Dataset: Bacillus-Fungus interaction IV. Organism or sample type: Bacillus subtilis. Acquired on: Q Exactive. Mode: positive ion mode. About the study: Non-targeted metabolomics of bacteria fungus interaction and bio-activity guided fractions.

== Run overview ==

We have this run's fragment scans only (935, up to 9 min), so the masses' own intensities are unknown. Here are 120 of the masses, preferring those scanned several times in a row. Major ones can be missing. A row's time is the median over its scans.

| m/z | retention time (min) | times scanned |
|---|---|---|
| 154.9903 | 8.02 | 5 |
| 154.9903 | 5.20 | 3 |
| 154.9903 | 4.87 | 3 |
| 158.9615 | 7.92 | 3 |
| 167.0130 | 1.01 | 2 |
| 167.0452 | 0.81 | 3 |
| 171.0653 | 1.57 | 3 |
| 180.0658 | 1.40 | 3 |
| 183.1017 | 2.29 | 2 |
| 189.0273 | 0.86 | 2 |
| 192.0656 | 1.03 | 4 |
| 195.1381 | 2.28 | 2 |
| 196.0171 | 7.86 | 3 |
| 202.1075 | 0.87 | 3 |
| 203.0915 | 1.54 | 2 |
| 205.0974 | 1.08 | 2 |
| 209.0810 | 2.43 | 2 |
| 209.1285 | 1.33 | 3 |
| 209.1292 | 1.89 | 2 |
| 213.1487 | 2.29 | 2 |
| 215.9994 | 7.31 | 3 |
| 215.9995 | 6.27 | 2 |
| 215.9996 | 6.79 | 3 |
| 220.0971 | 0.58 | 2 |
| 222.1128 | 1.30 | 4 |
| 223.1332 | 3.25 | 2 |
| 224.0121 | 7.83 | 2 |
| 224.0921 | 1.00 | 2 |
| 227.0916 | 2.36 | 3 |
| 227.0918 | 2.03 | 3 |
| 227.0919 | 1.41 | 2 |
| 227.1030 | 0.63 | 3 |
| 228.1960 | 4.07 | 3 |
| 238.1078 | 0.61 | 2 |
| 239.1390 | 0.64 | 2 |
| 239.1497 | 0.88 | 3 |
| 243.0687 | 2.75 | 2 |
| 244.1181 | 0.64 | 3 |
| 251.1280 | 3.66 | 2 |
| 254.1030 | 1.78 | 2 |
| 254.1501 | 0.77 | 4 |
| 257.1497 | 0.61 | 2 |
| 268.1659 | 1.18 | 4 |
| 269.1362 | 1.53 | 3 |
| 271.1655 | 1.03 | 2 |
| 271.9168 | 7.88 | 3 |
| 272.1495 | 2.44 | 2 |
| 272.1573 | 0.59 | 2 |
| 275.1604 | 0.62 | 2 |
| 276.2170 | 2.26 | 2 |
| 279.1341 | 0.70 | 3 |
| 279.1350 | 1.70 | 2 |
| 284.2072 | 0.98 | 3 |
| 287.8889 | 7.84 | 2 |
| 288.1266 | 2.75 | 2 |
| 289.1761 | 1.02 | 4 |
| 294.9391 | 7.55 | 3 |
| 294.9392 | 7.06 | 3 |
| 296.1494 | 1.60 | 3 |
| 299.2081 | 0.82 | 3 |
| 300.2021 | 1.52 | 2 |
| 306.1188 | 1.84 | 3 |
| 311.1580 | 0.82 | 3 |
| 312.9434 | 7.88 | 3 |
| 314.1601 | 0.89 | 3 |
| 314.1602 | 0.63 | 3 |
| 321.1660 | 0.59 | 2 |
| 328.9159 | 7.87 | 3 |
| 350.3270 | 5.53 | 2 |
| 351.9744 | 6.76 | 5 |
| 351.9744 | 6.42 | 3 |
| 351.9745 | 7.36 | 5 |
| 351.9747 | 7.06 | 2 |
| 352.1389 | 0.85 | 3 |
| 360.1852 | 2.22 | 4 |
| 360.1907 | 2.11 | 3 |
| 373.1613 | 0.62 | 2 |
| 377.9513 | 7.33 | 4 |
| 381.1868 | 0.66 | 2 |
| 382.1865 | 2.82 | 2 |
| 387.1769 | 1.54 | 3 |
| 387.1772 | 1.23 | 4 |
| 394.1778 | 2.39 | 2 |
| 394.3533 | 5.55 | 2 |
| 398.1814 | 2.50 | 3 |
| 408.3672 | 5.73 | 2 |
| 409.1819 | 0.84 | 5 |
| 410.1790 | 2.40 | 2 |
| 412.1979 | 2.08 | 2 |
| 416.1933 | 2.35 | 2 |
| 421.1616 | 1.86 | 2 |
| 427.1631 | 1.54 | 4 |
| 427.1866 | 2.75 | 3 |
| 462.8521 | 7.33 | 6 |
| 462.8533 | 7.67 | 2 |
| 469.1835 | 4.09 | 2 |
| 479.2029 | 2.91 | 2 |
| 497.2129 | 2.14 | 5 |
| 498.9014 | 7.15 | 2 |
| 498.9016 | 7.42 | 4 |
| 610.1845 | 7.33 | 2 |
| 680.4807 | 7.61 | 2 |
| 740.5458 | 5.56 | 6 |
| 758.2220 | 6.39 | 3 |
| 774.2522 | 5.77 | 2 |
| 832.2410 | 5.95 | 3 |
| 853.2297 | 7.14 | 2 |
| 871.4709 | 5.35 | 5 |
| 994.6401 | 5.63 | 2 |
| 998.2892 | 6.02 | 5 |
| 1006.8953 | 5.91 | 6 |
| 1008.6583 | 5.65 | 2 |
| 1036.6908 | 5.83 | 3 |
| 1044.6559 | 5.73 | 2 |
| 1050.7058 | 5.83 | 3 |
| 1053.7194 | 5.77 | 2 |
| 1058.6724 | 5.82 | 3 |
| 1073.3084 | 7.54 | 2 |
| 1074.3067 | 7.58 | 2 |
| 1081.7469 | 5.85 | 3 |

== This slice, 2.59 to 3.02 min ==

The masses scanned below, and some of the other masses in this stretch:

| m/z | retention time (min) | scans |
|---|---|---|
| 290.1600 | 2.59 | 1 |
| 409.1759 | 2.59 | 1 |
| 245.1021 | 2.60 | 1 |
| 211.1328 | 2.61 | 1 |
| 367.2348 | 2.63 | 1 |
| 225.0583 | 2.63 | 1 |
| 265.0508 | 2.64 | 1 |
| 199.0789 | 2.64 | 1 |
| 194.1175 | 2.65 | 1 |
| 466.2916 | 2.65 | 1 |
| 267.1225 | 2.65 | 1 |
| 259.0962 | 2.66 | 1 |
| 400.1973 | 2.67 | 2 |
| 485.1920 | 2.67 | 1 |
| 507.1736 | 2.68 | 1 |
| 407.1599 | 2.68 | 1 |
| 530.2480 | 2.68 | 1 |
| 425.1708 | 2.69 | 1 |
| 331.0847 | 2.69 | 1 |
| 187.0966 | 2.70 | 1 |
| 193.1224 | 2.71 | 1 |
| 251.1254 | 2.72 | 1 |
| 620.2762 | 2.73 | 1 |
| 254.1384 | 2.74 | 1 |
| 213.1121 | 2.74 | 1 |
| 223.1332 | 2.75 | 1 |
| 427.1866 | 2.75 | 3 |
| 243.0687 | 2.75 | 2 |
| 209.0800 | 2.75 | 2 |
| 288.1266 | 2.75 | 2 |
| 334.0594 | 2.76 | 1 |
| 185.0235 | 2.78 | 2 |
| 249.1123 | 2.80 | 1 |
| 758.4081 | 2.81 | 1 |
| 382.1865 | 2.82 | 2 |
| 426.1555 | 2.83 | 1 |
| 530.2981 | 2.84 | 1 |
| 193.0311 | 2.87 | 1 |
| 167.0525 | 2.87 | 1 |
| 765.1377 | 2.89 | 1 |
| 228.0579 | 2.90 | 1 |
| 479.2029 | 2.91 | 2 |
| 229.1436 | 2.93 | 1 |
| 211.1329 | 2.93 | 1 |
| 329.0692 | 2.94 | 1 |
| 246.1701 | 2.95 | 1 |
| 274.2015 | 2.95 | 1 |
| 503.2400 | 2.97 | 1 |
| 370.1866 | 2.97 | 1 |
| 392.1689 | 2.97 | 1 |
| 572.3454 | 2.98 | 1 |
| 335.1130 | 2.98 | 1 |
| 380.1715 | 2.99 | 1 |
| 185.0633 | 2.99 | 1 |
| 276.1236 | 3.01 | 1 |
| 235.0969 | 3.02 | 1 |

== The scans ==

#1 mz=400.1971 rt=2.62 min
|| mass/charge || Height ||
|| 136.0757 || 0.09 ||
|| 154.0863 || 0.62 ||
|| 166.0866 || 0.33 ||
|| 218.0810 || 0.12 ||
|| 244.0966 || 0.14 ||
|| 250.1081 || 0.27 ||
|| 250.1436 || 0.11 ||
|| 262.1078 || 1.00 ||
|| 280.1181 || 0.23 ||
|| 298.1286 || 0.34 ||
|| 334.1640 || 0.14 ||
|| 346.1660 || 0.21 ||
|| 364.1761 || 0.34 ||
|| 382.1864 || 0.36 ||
Ion C19H30NO8+, likely [M+H]+ of C19H29NO8; structure open. Confidence 0.93.
Peak assignments: m/z 136.0757 C8H10NO+; m/z 154.0863 C8H12NO2+; m/z 166.0866 C9H12NO2+; m/z 218.0810 C12H12NO3+; m/z 250.1081 C13H16NO4+; m/z 250.1436 C14H20NO3+; m/z 280.1181 C14H18NO5+; m/z 298.1286 C14H20NO6+; m/z 334.1640 C18H24NO5+; m/z 346.1660 C19H24NO5+ (loss of 3 H2O); m/z 364.1761 C19H26NO6+ (loss of 2 H2O); m/z 382.1864 C19H28NO7+ (loss of H2O)

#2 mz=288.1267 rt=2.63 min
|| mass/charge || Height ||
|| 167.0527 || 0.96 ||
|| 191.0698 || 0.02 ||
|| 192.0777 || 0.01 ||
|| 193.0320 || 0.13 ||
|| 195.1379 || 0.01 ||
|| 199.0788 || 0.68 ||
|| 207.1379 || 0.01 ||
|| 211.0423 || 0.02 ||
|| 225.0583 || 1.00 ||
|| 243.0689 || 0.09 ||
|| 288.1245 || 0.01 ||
Ion C13H22NO4S+, likely [M+NH4]+ of C13H18O4S; structure open. Confidence 0.76. Class: Thiophenes.
Peak assignments: m/z 167.0527 C9H11OS+; m/z 193.0320 C10H9O2S+; m/z 199.0788 C10H15O2S+ (loss of C3H7NO2); m/z 225.0583 C11H13O3S+; m/z 243.0689 C11H15O4S+ (loss of C2H7N); m/z 288.1245 precursor

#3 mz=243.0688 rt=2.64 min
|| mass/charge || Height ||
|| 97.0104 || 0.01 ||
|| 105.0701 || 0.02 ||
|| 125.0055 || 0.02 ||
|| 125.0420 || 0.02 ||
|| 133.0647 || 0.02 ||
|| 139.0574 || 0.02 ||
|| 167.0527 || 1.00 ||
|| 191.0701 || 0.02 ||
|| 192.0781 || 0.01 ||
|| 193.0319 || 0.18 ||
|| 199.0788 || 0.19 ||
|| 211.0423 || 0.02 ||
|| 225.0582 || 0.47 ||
Ion C11H15O4S+, likely [M+H]+ of C11H14O4S; structure open. Confidence 0.99.
Chance of each structure for C11H14O4S [M+H]+: 0.44 COC(=CC(=O)O)C1=C(C)SC(C)CC1=O; 0.18 COC(=CC(=O)O)C1=C(C)SC(=O)CC1C; 0.03 3,4-diethyl-5-methoxycarbonylthiophene-2-carboxylic acid, CCc1c(C(=O)O)sc(C(=O)OC)c1CC; 0.35 something else
Peak assignments: m/z 167.0527 C9H11OS+ (loss of C2H4O3); m/z 193.0319 C10H9O2S+; m/z 199.0788 C10H15O2S+ (loss of CO2); m/z 225.0582 C11H13O3S+ (loss of H2O)

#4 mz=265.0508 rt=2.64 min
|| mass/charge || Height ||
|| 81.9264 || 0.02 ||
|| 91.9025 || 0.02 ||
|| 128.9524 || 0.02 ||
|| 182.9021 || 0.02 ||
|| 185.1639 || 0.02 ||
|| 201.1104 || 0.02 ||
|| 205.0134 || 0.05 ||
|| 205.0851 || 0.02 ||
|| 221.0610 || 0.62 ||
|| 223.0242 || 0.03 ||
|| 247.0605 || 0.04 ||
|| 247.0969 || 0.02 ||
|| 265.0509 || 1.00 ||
Ion C11H14NaO4S+, likely [M+Na]+ of C11H14O4S; structure open. This ion alone may not settle the call. Confidence 0.92.
Peak assignments: m/z 221.0610 C10H14NaO2S+ (loss of CO2); m/z 265.0509 precursor

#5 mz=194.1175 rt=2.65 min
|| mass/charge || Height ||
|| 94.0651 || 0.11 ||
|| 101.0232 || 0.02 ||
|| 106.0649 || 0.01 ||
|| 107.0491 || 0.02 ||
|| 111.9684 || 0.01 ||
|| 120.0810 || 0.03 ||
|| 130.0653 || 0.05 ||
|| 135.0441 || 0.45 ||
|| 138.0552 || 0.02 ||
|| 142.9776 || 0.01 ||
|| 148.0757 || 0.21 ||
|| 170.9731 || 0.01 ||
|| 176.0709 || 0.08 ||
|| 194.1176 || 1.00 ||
Composition C11H16NO2+; not identified further. Confidence 1.00.
Chance of each structure: 0.14 isoproterenol, CC(C)NCC(O)c1ccc(O)c(O)c1 as [M+H-H2O]+; 0.06 2-phenyl-2-(propan-2-ylamino)acetic acid, CC(C)NC(C(=O)O)c1ccccc1 as [M+H]+; 0.05 (4-carboxyphenyl)methyl-trimethylazanium, C[N+](C)(C)Cc1ccc(C(=O)O)cc1 as [M]+; 0.04 2-phenyl-2-(propylamino)acetic acid, CCCNC(C(=O)O)c1ccccc1 as [M+H]+; 0.71 something else
Peak assignments: m/z 94.0651 C6H8N+; m/z 107.0491 C7H7O+ (loss of C4H9NO); m/z 120.0810 C8H10N+ (loss of C3H6O2); m/z 130.0653 C9H8N+; m/z 135.0441 C8H7O2+ (loss of C3H9N); m/z 138.0552 C7H8NO2+ (loss of C4H8); m/z 148.0757 C9H10NO+ (loss of C2H6O); m/z 194.1176 precursor

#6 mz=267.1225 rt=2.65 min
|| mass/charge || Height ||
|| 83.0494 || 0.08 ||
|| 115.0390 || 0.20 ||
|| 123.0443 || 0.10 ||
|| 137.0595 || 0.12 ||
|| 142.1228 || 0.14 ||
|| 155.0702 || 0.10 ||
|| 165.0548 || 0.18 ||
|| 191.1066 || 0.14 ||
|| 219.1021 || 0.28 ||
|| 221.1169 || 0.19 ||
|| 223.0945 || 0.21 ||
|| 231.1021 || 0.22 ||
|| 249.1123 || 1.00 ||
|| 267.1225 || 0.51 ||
Ion C14H19O5+, likely [M+H]+ of C14H18O5; structure open. Confidence 0.84.
Chance of each structure for C14H18O5 [M+H]+: 0.25 CC1(C)CC(=O)C2=C(C1)OC1(O)CC2C2COC1O2; 0.07 CCC1(C)C(=O)C=C2C(C)=C(CO)OCC2(O)C1=O (in silico); 0.05 CC(O)=C1C(=O)OCC1(C)C1(C)OC(=O)C(C)=C1C; 0.63 something else
Peak assignments: m/z 83.0494 C5H7O+; m/z 115.0390 C5H7O3+; m/z 123.0443 C7H7O2+; m/z 137.0595 C8H9O2+; m/z 155.0702 C8H11O3+; m/z 165.0548 C9H9O3+; m/z 191.1066 C12H15O2+ (loss of C2H4O3); m/z 219.1021 C13H15O3+ (loss of CH4O2); m/z 221.1169 C13H17O3+ (loss of CH2O2); m/z 231.1021 C14H15O3+ (loss of 2 H2O); m/z 249.1123 C14H17O4+ (loss of H2O); m/z 267.1225 precursor

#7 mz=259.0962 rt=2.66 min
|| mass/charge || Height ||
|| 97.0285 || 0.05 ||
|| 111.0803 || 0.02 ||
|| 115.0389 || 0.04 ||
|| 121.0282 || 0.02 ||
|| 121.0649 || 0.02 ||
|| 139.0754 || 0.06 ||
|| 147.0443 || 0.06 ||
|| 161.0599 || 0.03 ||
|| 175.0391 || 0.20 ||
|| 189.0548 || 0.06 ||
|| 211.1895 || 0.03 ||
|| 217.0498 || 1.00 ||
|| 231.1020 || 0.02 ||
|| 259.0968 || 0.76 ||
Composition C15H15O4+; not identified further. Confidence 0.96.
Peak assignments: m/z 97.0285 C5H5O2+; m/z 139.0754 C8H11O2+; m/z 147.0443 C9H7O2+; m/z 175.0391 C10H7O3+ (loss of C5H8O); m/z 189.0548 C11H9O3+ (loss of C4H6O); m/z 217.0498 C12H9O4+ (loss of C3H6); m/z 259.0968 precursor

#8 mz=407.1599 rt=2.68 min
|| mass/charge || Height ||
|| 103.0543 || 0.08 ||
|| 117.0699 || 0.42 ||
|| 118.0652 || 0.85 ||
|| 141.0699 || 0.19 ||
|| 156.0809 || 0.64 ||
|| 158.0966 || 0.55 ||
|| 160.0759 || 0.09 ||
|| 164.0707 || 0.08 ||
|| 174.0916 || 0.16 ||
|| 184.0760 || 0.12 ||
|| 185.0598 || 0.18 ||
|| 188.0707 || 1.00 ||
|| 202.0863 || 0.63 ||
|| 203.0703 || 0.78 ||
Composition C23H23N2O5+; not identified further. This ion alone may not settle the call. Confidence 0.91.
Peak assignments: m/z 103.0543 C8H7+; m/z 117.0699 C9H9+; m/z 118.0652 C8H8N+; m/z 141.0699 C11H9+; m/z 156.0809 C11H10N+; m/z 158.0966 C11H12N+; m/z 160.0759 C10H10NO+; m/z 164.0707 C9H10NO2+; m/z 174.0916 C11H12NO+; m/z 184.0760 C12H10NO+; m/z 185.0598 C12H9O2+; m/z 188.0707 C11H10NO2+; m/z 202.0863 C12H12NO2+; m/z 203.0703 C12H11O3+

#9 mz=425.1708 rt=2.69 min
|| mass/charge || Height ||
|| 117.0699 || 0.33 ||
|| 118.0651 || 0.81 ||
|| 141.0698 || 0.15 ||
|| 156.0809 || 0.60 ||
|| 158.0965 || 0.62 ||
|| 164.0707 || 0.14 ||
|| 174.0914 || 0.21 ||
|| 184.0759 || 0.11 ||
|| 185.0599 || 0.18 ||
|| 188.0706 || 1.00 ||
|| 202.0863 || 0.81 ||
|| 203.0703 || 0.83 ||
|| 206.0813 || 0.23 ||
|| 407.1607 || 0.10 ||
Composition C23H25N2O6+; not identified further. Confidence 0.96. Class: Carboxylic acids and derivatives.
Peak assignments: m/z 117.0699 C9H9+; m/z 118.0651 C8H8N+; m/z 141.0698 C11H9+; m/z 156.0809 C11H10N+; m/z 158.0965 C11H12N+; m/z 164.0707 C9H10NO2+; m/z 174.0914 C11H12NO+; m/z 184.0759 C12H10NO+; m/z 185.0599 C12H9O2+; m/z 188.0706 C11H10NO2+; m/z 202.0863 C12H12NO2+; m/z 203.0703 C12H11O3+; m/z 206.0813 C11H12NO3+; m/z 407.1607 C23H23N2O5+ (loss of H2O)

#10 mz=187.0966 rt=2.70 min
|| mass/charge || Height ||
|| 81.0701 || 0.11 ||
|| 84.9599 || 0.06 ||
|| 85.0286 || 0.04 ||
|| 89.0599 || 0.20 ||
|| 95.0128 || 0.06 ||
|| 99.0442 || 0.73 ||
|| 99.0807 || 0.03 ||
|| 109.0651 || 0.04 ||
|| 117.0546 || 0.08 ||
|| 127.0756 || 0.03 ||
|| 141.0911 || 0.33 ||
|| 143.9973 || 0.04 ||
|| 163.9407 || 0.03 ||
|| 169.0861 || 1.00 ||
Ion C9H15O4+, likely [M+H]+ of C9H14O4; structure open. Confidence 0.94.
Chance of each structure for C9H14O4 [M+H]+: 0.06 COC1=C(C)C(O)(C(C)C)OC1=O (in silico); 0.04 COC1=C(C)C(=O)OC1(O)C(C)C (in silico); 0.90 something else
Peak assignments: m/z 81.0701 C6H9+; m/z 89.0599 C4H9O2+ (loss of C5H6O2); m/z 95.0128 C5H3O2+; m/z 99.0442 C5H7O2+ (loss of C4H8O2); m/z 117.0546 C5H9O3+ (loss of C4H6O); m/z 141.0911 C8H13O2+ (loss of CH2O2); m/z 169.0861 C9H13O3+ (loss of H2O)

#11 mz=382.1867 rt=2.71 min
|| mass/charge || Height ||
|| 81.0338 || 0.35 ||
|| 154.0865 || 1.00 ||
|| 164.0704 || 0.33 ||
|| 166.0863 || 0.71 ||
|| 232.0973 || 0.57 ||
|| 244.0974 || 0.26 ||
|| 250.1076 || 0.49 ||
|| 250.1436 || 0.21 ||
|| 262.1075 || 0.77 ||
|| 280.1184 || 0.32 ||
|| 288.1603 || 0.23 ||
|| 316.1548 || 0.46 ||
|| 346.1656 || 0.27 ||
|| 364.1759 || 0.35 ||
Composition C19H28NO7+; not identified further. Confidence 1.00.
Peak assignments: m/z 81.0338 C5H5O+; m/z 154.0865 C8H12NO2+; m/z 164.0704 C9H10NO2+; m/z 166.0863 C9H12NO2+; m/z 232.0973 C13H14NO3+; m/z 250.1076 C13H16NO4+; m/z 250.1436 C14H20NO3+; m/z 262.1075 C14H16NO4+; m/z 280.1184 C14H18NO5+; m/z 288.1603 C17H22NO3+ (loss of C2H6O4); m/z 316.1548 C18H22NO4+; m/z 346.1656 C19H24NO5+ (loss of 2 H2O); m/z 364.1759 C19H26NO6+ (loss of H2O)

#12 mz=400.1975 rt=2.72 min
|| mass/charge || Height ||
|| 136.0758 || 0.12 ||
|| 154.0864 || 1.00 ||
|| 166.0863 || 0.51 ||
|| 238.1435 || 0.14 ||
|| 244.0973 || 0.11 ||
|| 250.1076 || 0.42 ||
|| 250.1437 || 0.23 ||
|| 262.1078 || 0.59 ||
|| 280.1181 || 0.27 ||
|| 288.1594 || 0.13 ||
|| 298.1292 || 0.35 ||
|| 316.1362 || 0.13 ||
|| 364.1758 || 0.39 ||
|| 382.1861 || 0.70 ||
Composition C19H30NO8+; not identified further. Confidence 0.93.
Peak assignments: m/z 136.0758 C8H10NO+; m/z 154.0864 C8H12NO2+; m/z 166.0863 C9H12NO2+; m/z 238.1435 C13H20NO3+; m/z 250.1076 C13H16NO4+; m/z 250.1437 C14H20NO3+; m/z 280.1181 C14H18NO5+; m/z 288.1594 C17H22NO3+; m/z 298.1292 C14H20NO6+; m/z 364.1758 C19H26NO6+ (loss of 2 H2O); m/z 382.1861 C19H28NO7+ (loss of H2O)

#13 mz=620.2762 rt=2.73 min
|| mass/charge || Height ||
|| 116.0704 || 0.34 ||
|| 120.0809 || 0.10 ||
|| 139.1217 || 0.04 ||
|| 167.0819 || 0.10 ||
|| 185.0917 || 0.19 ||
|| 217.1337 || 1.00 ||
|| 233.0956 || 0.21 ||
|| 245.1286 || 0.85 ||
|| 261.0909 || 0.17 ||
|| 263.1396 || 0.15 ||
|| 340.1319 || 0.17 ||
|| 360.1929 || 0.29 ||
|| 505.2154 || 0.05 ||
Ion C29H42N5O8S+, likely [M+H]+ of C29H41N5O8S; structure open. Confidence 0.99. Class: Polypeptides.
Chance of each structure for C29H41N5O8S [M+H]+: 0.23 CSCCC(NC(=O)C(N)CCC(=O)O)C(=O)N1CCCC1C(=O)NC(Cc1ccccc1)C(=O)N1CCCC1C(=O)O (in silico); 0.77 something else
Peak assignments: m/z 116.0704 C5H10NO2+; m/z 120.0809 C8H10N+; m/z 167.0819 C8H11N2O2+; m/z 185.0917 C8H13N2O3+; m/z 217.1337 C13H17N2O+; m/z 245.1286 C14H17N2O2+; m/z 263.1396 C14H19N2O3+; m/z 340.1319 C15H22N3O4S+

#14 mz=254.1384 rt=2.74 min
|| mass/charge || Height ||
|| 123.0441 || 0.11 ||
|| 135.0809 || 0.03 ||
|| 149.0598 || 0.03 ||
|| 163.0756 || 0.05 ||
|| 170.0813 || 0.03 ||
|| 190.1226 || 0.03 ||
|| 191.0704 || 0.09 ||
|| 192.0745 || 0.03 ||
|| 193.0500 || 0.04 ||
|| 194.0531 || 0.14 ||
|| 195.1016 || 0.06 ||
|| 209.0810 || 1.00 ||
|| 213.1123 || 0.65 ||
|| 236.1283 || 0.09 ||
Composition C13H20NO4+; not identified further. Confidence 0.99.
Peak assignments: m/z 123.0441 C7H7O2+; m/z 163.0756 C10H11O2+ (loss of C3H9NO2); m/z 191.0704 C11H11O3+; m/z 195.1016 C11H15O3+ (loss of C2H5NO); m/z 209.0810 C11H13O4+ (loss of C2H7N); m/z 213.1123 C11H17O4+ (loss of C2H3N); m/z 236.1283 C13H18NO3+ (loss of H2O)

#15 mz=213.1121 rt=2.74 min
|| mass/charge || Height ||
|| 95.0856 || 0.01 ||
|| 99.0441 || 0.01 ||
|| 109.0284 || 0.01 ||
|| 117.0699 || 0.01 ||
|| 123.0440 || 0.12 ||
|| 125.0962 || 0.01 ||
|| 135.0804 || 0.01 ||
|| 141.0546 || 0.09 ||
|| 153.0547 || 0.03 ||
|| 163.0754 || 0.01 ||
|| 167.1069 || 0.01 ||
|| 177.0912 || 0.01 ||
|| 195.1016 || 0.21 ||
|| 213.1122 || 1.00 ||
Composition C11H17O4+; not identified further. Confidence 1.00.
Peak assignments: m/z 95.0856 C7H11+; m/z 109.0284 C6H5O2+; m/z 117.0699 C9H9+; m/z 123.0440 C7H7O2+ (loss of C4H10O2); m/z 141.0546 C7H9O3+ (loss of C4H8O); m/z 153.0547 C8H9O3+ (loss of C3H8O); m/z 195.1016 C11H15O3+ (loss of H2O); m/z 213.1122 precursor

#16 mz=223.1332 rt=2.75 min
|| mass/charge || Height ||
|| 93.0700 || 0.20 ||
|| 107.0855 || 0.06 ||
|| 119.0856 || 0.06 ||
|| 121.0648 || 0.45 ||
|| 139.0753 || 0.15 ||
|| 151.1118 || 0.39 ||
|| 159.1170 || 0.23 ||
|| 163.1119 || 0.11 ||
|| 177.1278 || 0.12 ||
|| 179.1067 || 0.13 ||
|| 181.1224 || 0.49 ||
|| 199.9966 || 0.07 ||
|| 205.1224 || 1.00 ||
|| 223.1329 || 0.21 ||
Composition C13H19O3+; not identified further. Confidence 1.00.
Peak assignments: m/z 93.0700 C7H9+; m/z 107.0855 C8H11+; m/z 119.0856 C9H11+; m/z 121.0648 C8H9O+; m/z 139.0753 C8H11O2+ (loss of C5H8O); m/z 151.1118 C10H15O+ (loss of C3H4O2); m/z 159.1170 C12H15+ (loss of CH2O2 + H2O); m/z 163.1119 C11H15O+ (loss of C2H4O2); m/z 177.1278 C12H17O+ (loss of CH2O2); m/z 179.1067 C11H15O2+ (loss of C2H4O); m/z 181.1224 C11H17O2+ (loss of C2H2O); m/z 205.1224 C13H17O2+ (loss of H2O); m/z 223.1329 precursor

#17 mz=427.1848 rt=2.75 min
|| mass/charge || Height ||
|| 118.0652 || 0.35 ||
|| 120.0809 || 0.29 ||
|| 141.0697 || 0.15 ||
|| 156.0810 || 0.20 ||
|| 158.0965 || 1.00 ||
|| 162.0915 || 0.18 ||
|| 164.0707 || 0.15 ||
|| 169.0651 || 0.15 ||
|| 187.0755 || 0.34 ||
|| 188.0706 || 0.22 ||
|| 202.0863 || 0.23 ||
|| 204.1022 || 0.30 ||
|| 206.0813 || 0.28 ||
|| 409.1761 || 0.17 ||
Ion C23H27N2O6+, likely [M+H]+ of C23H26N2O6; structure open. Confidence 0.92. Class: Carboxylic acids and derivatives.
Peak assignments: m/z 118.0652 C8H8N+; m/z 120.0809 C8H10N+; m/z 141.0697 C11H9+; m/z 156.0810 C11H10N+; m/z 158.0965 C11H12N+; m/z 162.0915 C10H12NO+; m/z 164.0707 C9H10NO2+; m/z 169.0651 C12H9O+; m/z 187.0755 C12H11O2+; m/z 188.0706 C11H10NO2+; m/z 202.0863 C12H12NO2+; m/z 204.1022 C12H14NO2+; m/z 206.0813 C11H12NO3+; m/z 409.1761 C23H25N2O5+ (loss of H2O)

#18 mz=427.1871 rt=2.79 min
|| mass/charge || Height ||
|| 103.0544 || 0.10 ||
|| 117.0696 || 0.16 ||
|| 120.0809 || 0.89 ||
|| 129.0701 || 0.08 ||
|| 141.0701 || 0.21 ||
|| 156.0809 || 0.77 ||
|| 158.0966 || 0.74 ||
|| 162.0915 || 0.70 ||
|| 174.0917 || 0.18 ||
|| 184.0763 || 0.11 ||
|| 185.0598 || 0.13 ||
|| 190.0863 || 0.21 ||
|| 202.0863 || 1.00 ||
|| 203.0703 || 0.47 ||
Ion C23H27N2O6+, likely [M+H]+ of C23H26N2O6; structure open. Confidence 0.97. Class: Carboxylic acids and derivatives.
Peak assignments: m/z 103.0544 C8H7+; m/z 117.0696 C9H9+; m/z 120.0809 C8H10N+; m/z 129.0701 C10H9+; m/z 141.0701 C11H9+; m/z 156.0809 C11H10N+; m/z 158.0966 C11H12N+; m/z 162.0915 C10H12NO+; m/z 174.0917 C11H12NO+; m/z 184.0763 C12H10NO+; m/z 185.0598 C12H9O2+; m/z 190.0863 C11H12NO2+; m/z 202.0863 C12H12NO2+; m/z 203.0703 C12H11O3+

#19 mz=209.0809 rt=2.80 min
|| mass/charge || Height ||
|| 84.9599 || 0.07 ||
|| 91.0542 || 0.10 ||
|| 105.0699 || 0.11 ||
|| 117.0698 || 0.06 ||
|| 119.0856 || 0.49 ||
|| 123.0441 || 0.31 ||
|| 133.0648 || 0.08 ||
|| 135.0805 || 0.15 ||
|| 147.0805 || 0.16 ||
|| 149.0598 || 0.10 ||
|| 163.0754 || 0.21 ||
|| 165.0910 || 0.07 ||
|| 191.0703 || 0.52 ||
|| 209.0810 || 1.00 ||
Composition C11H13O4+; not identified further. Confidence 1.00.
Peak assignments: m/z 91.0542 C7H7+; m/z 105.0699 C8H9+; m/z 117.0698 C9H9+ (loss of C2H4O4); m/z 119.0856 C9H11+ (loss of C2H2O4); m/z 123.0441 C7H7O2+ (loss of C4H6O2); m/z 133.0648 C9H9O+ (loss of C2H4O3); m/z 135.0805 C9H11O+ (loss of C2H2O3); m/z 147.0805 C10H11O+ (loss of CH2O3); m/z 149.0598 C9H9O2+ (loss of C2H4O2); m/z 163.0754 C10H11O2+ (loss of CH2O2); m/z 165.0910 C10H13O2+ (loss of CO2); m/z 191.0703 C11H11O3+ (loss of H2O); m/z 209.0810 precursor

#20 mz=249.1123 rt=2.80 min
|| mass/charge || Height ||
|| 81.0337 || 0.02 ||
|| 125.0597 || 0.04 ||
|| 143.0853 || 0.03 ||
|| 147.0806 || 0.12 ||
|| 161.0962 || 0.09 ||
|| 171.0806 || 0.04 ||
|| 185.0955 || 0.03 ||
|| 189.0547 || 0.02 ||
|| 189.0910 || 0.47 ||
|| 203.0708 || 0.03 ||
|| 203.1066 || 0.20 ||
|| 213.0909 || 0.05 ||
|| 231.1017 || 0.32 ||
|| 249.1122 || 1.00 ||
Level 3: related to the [M+H]+ ion of 7,8-dihydroxy-3,5,7-trimethyl-8H-isochromen-6-one, CC1=CC2=C(C)C(=O)C(C)(O)C(O)C2=CO1, with +C2H2 (+26.0157 Da). Ion C14H17O4+, neutral C14H16O4. The link is tentative.
Peak assignments: m/z 81.0337 C5H5O+; m/z 143.0853 C11H11+; m/z 147.0806 C10H11O+; m/z 161.0962 C11H13O+ (loss of C3H4O3); m/z 171.0806 C12H11O+ (loss of C2H6O3); m/z 185.0955 C13H13O+ (loss of CH2O2 + H2O); m/z 189.0910 C12H13O2+ (loss of C2H4O2); m/z 203.1066 C13H15O2+ (loss of CH2O2); m/z 231.1017 C14H15O3+ (loss of H2O); m/z 249.1122 precursor

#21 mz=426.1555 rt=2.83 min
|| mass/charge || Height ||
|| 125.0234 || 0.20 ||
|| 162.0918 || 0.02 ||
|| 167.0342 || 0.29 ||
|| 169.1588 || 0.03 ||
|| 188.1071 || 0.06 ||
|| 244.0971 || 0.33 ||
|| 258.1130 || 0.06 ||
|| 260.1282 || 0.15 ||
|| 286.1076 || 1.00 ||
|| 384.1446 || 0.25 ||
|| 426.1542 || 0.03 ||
Composition C23H24NO7+; not identified further. Confidence 0.97.
Peak assignments: m/z 125.0234 C6H5O3+; m/z 167.0342 C8H7O4+; m/z 188.1071 C12H14NO+; m/z 244.0971 C14H14NO3+; m/z 258.1130 C15H16NO3+; m/z 260.1282 C15H18NO3+; m/z 286.1076 C16H16NO4+; m/z 384.1446 C21H22NO6+ (loss of C2H2O); m/z 426.1542 precursor

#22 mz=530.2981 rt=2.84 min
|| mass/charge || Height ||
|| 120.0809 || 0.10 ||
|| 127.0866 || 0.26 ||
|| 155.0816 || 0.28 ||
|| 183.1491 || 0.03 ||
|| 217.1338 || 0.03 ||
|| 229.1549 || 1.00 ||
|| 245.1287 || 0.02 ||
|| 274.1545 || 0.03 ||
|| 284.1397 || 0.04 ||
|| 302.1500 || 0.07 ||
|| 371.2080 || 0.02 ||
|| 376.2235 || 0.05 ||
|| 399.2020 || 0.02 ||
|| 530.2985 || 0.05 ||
Ion C27H40N5O6+, likely [M+H]+ of C27H39N5O6; structure open. Confidence 0.98. Class: Polypeptides.
Chance of each structure for C27H39N5O6 [M+H]+: 0.49 CCC(C)C(NC(=O)C1CCCN1C(=O)C(Cc1ccccc1)NC(=O)C1CCCN1C(=O)CN)C(=O)O; 0.21 CC(C)CC(NC(=O)C1CCCN1C(=O)C(Cc1ccccc1)NC(=O)C1CCCN1C(=O)CN)C(=O)O; 0.30 something else
Peak assignments: m/z 120.0809 C8H10N+; m/z 127.0866 C6H11N2O+; m/z 155.0816 C7H11N2O2+; m/z 229.1549 C11H21N2O3+; m/z 302.1500 C16H20N3O3+; m/z 376.2235 C20H30N3O4+; m/z 530.2985 precursor

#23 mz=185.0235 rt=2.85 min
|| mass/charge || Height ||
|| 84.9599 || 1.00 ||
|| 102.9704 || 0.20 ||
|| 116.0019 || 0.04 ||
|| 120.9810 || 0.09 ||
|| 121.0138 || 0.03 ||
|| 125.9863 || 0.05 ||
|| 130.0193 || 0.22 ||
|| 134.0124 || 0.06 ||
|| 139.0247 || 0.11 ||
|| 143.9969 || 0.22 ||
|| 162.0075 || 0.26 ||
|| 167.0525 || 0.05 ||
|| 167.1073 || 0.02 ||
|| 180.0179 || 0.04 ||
Reads as calcium adduct ion (CaC5H9N2O3+). Confidence 0.93.

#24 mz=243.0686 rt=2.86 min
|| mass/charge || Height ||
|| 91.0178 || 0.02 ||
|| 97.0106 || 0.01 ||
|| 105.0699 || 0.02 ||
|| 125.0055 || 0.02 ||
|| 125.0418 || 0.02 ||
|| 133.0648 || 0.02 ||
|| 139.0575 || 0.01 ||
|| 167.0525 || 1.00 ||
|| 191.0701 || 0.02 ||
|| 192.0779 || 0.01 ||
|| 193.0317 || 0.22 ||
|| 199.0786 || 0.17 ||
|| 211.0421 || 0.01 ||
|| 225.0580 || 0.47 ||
Ion C11H15O4S+, likely [M+H]+ of C11H14O4S; structure open. Confidence 0.99.
Chance of each structure for C11H14O4S [M+H]+: 0.44 COC(=CC(=O)O)C1=C(C)SC(C)CC1=O; 0.18 COC(=CC(=O)O)C1=C(C)SC(=O)CC1C; 0.03 3,4-diethyl-5-methoxycarbonylthiophene-2-carboxylic acid, CCc1c(C(=O)O)sc(C(=O)OC)c1CC; 0.35 something else
Peak assignments: m/z 167.0525 C9H11OS+ (loss of C2H4O3); m/z 193.0317 C10H9O2S+; m/z 199.0786 C10H15O2S+ (loss of CO2); m/z 225.0580 C11H13O3S+ (loss of H2O)

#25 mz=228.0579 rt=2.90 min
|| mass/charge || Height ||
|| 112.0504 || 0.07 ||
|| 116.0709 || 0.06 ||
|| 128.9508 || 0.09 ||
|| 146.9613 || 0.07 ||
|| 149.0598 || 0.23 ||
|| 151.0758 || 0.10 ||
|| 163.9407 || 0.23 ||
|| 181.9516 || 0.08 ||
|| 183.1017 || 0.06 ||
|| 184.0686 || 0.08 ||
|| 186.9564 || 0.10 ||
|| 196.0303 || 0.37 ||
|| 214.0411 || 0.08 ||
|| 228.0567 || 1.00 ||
Precursor loses CO2 to 184.0686. By mass alone: 151.0758 C9H11O2+, 112.0504 C4H6N3O+. Formula: undetermined. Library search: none.

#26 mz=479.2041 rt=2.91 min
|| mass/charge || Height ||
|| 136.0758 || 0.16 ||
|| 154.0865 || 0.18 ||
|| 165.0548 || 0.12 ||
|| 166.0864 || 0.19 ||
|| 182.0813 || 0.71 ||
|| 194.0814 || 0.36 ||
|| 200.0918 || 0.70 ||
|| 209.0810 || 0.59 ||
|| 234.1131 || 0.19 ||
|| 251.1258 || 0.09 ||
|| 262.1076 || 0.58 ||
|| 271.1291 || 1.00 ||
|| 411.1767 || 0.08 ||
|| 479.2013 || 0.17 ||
By mass alone: 154.0865 C8H12NO2+, 136.0758 C8H10NO+. Commonly read as 136.0758 (tyrosine immonium), though other structures fit. Ranked ion formulas (unconfirmed): C24H35N2O4S2+ 0.10. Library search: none.

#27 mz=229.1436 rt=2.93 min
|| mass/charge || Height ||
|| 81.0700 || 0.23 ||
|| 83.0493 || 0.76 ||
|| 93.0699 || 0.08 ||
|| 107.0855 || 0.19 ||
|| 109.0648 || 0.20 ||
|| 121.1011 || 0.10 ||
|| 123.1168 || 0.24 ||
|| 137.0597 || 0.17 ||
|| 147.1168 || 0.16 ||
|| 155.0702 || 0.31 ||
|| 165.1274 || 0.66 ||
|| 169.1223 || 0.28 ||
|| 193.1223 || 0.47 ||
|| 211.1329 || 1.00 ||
Ion C12H21O4+, likely [M+H]+ of C12H20O4; structure open. Confidence 0.96.
Peak assignments: m/z 81.0700 C6H9+; m/z 83.0493 C5H7O+; m/z 93.0699 C7H9+; m/z 107.0855 C8H11+; m/z 109.0648 C7H9O+; m/z 121.1011 C9H13+; m/z 123.1168 C9H15+; m/z 147.1168 C11H15+; m/z 155.0702 C8H11O3+ (loss of C4H10O); m/z 165.1274 C11H17O+ (loss of CH2O2 + H2O); m/z 169.1223 C10H17O2+ (loss of C2H4O2); m/z 193.1223 C12H17O2+ (loss of 2 H2O); m/z 211.1329 C12H19O3+ (loss of H2O)

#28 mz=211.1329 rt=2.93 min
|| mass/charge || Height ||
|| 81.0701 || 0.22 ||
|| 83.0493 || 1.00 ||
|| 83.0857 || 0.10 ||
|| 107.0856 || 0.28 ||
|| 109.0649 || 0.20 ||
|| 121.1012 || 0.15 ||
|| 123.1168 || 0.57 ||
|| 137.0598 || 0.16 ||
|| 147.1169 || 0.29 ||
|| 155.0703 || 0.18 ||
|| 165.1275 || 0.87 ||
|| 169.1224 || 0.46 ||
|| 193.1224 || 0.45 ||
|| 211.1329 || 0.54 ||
Appears at about the same time as scan 27, and the two masses fit one molecule, C12H20O4, as [M+H]+ there and [M+H-H2O]+ here. So this ion is probably C12H19O3+.
Peak assignments: m/z 81.0701 C6H9+; m/z 83.0493 C5H7O+; m/z 83.0857 C6H11+; m/z 107.0856 C8H11+; m/z 109.0649 C7H9O+; m/z 121.1012 C9H13+ (loss of C3H6O3); m/z 123.1168 C9H15+ (loss of C3H4O3); m/z 137.0598 C8H9O2+ (loss of C4H10O); m/z 147.1169 C11H15+ (loss of CH2O2 + H2O); m/z 155.0703 C8H11O3+ (loss of C4H8); m/z 165.1275 C11H17O+ (loss of CH2O2); m/z 169.1224 C10H17O2+ (loss of C2H2O); m/z 193.1224 C12H17O2+ (loss of H2O); m/z 211.1329 precursor

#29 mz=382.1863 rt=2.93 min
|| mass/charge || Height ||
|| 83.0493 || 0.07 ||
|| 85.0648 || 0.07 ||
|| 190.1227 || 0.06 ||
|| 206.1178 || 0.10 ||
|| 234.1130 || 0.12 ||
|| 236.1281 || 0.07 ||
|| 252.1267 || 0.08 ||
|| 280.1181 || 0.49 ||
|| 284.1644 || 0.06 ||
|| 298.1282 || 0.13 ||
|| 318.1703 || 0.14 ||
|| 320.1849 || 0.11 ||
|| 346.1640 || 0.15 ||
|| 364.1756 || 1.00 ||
Ion C19H28NO7+, likely [M+H]+ of C19H27NO7; structure open. Confidence 0.85.
Peak assignments: m/z 83.0493 C5H7O+; m/z 85.0648 C5H9O+; m/z 190.1227 C12H16NO+; m/z 206.1178 C12H16NO2+; m/z 234.1130 C13H16NO3+; m/z 236.1281 C13H18NO3+; m/z 280.1181 C14H18NO5+; m/z 284.1644 C18H22NO2+; m/z 298.1282 C14H20NO6+ (loss of C5H8O); m/z 318.1703 C18H24NO4+ (loss of CH2O2 + H2O); m/z 320.1849 C18H26NO4+ (loss of CH2O3); m/z 346.1640 C19H24NO5+ (loss of 2 H2O); m/z 364.1756 C19H26NO6+ (loss of H2O)

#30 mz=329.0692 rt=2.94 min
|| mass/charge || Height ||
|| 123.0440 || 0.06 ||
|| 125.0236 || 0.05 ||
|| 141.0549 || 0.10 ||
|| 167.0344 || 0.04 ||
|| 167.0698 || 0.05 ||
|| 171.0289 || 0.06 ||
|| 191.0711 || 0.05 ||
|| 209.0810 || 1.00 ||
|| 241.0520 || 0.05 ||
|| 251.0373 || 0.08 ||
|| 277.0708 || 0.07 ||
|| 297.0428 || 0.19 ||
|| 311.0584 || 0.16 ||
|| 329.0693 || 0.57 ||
Composition C14H17O7S+; not identified further. Confidence 0.98.
Peak assignments: m/z 123.0440 C7H7O2+; m/z 125.0236 C6H5O3+; m/z 141.0549 C7H9O3+; m/z 167.0344 C8H7O4+; m/z 167.0698 C9H11O3+; m/z 171.0289 C7H7O5+; m/z 191.0711 C11H11O3+; m/z 209.0810 C11H13O4+; m/z 251.0373 C12H11O4S+ (loss of C2H6O3); m/z 277.0708 C14H13O6+; m/z 297.0428 C13H13O6S+ (loss of CH4O); m/z 311.0584 C14H15O6S+ (loss of H2O); m/z 329.0693 precursor

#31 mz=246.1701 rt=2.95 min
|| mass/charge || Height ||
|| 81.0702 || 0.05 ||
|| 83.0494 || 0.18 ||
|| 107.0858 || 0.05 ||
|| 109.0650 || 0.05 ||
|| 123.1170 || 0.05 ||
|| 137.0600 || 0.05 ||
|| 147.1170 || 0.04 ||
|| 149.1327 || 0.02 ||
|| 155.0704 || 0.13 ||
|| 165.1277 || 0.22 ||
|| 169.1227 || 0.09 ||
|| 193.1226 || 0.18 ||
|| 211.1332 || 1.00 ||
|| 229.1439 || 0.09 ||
Comes out with scan 27, and the two masses fit one molecule, C12H20O4, as [M+H]+ there and [M+NH4]+ here. So this ion is probably C12H24NO4+.
Peak assignments: m/z 81.0702 C6H9+; m/z 83.0494 C5H7O+; m/z 109.0650 C7H9O+; m/z 123.1170 C9H15+; m/z 165.1277 C11H17O+; m/z 169.1227 C10H17O2+ (loss of C2H7NO2); m/z 193.1226 C12H17O2+ (loss of 2 H2O + NH3); m/z 211.1332 C12H19O3+ (loss of H2O + NH3); m/z 229.1439 C12H21O4+ (loss of NH3)

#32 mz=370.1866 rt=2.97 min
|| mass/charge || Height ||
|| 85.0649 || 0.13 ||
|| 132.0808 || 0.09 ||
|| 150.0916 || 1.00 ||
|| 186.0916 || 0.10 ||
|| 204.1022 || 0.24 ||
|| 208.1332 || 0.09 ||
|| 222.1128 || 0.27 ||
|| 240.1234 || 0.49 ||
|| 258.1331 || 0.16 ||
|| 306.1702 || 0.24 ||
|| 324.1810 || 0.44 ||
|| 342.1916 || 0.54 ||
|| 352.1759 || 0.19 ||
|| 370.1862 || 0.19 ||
Ion C18H28NO7+, likely [M+H]+ of C18H27NO7; structure open. Confidence 0.83.
Peak assignments: m/z 85.0649 C5H9O+; m/z 132.0808 C9H10N+; m/z 150.0916 C9H12NO+; m/z 186.0916 C12H12NO+; m/z 204.1022 C12H14NO2+; m/z 208.1332 C12H18NO2+; m/z 222.1128 C12H16NO3+; m/z 240.1234 C12H18NO4+; m/z 258.1331 C12H20NO5+; m/z 306.1702 C17H24NO4+ (loss of CH2O2 + H2O); m/z 324.1810 C17H26NO5+ (loss of CH2O2); m/z 342.1916 C17H28NO6+ (loss of CO); m/z 352.1759 C18H26NO6+ (loss of H2O); m/z 370.1862 precursor

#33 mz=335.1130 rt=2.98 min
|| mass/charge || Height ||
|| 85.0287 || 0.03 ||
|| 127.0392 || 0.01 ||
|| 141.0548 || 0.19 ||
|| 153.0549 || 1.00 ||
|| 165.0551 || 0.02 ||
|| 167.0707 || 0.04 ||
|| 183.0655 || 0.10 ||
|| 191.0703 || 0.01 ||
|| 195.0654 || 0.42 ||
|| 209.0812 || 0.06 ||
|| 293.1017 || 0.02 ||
Ion C17H19O7+, likely [M+H]+ of C17H18O7; structure open. Confidence 0.98.
Peak assignments: m/z 141.0548 C7H9O3+; m/z 153.0549 C8H9O3+; m/z 167.0707 C9H11O3+; m/z 183.0655 C9H11O4+; m/z 195.0654 C10H11O4+; m/z 209.0812 C11H13O4+

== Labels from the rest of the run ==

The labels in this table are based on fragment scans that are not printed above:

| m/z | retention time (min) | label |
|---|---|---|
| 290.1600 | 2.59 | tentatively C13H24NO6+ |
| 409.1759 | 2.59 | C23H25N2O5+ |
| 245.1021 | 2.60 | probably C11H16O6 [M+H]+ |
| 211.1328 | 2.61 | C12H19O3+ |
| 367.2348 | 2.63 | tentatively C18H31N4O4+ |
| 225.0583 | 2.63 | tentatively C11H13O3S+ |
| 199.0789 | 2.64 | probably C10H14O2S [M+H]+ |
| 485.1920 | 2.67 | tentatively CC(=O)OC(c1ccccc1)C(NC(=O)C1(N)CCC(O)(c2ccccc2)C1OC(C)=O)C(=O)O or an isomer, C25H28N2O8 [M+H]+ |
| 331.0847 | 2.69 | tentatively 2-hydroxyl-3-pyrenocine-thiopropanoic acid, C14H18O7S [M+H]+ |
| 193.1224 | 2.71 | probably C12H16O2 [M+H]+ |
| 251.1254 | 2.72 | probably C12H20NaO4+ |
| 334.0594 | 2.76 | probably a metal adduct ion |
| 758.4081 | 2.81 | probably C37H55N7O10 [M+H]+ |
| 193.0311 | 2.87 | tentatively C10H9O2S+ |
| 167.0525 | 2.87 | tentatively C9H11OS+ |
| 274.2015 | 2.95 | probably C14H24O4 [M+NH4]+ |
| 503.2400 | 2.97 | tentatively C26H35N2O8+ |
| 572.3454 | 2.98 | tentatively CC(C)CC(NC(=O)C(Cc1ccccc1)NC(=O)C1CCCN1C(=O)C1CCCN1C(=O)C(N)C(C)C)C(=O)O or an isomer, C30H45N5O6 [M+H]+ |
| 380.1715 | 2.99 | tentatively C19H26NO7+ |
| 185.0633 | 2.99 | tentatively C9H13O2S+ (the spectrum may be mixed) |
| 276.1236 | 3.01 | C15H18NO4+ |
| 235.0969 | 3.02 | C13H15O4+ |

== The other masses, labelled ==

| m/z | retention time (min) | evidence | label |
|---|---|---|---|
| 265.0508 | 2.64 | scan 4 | probably C11H14O4S [M+Na]+ |
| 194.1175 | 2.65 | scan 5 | C11H16NO2+ |
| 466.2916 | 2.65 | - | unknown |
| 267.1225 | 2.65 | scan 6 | probably C14H18O5 [M+H]+ |
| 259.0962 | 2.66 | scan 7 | C15H15O4+ |
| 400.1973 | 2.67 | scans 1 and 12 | probably C19H29NO8 [M+H]+ |
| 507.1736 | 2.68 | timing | probably [M+Na]+ of the molecule that gives 485.1920 (C25H28N2O8) |
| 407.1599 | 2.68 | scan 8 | probably C23H23N2O5+ |
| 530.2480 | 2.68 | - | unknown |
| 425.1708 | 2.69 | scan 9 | C23H25N2O6+ |
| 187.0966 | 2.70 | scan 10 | probably C9H14O4 [M+H]+ |
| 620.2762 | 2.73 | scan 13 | probably C29H41N5O8S [M+H]+ |
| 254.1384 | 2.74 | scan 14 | C13H20NO4+ |
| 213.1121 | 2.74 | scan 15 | C11H17O4+ |
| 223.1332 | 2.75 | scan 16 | C13H19O3+ |
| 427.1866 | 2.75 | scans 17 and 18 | probably C23H26N2O6 [M+H]+ |
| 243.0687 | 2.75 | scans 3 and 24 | probably C11H14O4S [M+H]+ |
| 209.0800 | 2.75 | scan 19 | C11H13O4+ |
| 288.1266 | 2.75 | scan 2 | probably C13H18O4S [M+NH4]+ |
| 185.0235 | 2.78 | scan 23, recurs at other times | probably a calcium adduct ion (perhaps background, or a peak's tail) |
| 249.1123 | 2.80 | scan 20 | probably C14H16O4 [M+H]+ |
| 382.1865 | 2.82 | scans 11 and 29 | probably C19H27NO7 [M+H]+ |
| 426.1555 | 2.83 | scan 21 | C23H24NO7+ |
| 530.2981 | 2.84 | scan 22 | probably C27H39N5O6 [M+H]+ |
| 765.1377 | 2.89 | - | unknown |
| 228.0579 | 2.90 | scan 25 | unknown |
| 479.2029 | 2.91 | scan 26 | unknown |
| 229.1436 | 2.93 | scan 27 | probably C12H20O4 [M+H]+ |
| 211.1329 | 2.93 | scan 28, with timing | probably [M+H-H2O]+ of the molecule that gives 229.1436 (C12H20O4) |
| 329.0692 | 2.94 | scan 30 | C14H17O7S+ |
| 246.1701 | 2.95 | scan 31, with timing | probably [M+NH4]+ of the molecule that gives 229.1436 (C12H20O4) |
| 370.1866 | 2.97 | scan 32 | probably C18H27NO7 [M+H]+ |
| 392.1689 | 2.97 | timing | probably [M+Na]+ of the molecule that gives 370.1866 (C18H27NO7) |
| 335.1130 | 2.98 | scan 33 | probably C17H18O7 [M+H]+ |

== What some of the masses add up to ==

- At 2.67 min, 2 masses probably come from one molecule, tentatively CC(=O)OC(c1ccccc1)C(NC(=O)C1(N)CCC(O)(c2ccccc2)C1OC(C)=O)C(=O)O or an isomer (C25H28N2O8): 485.1920 [M+H]+ and 507.1736 [M+Na]+.
- At 2.93 min, 3 masses probably come from one molecule, C12H20O4: 229.1436 [M+H]+, 246.1701 [M+NH4]+ and 211.1329 [M+H-H2O]+.
- At 2.97 min, 2 masses probably come from one molecule, C18H27NO7: 370.1866 [M+H]+ and 392.1689 [M+Na]+.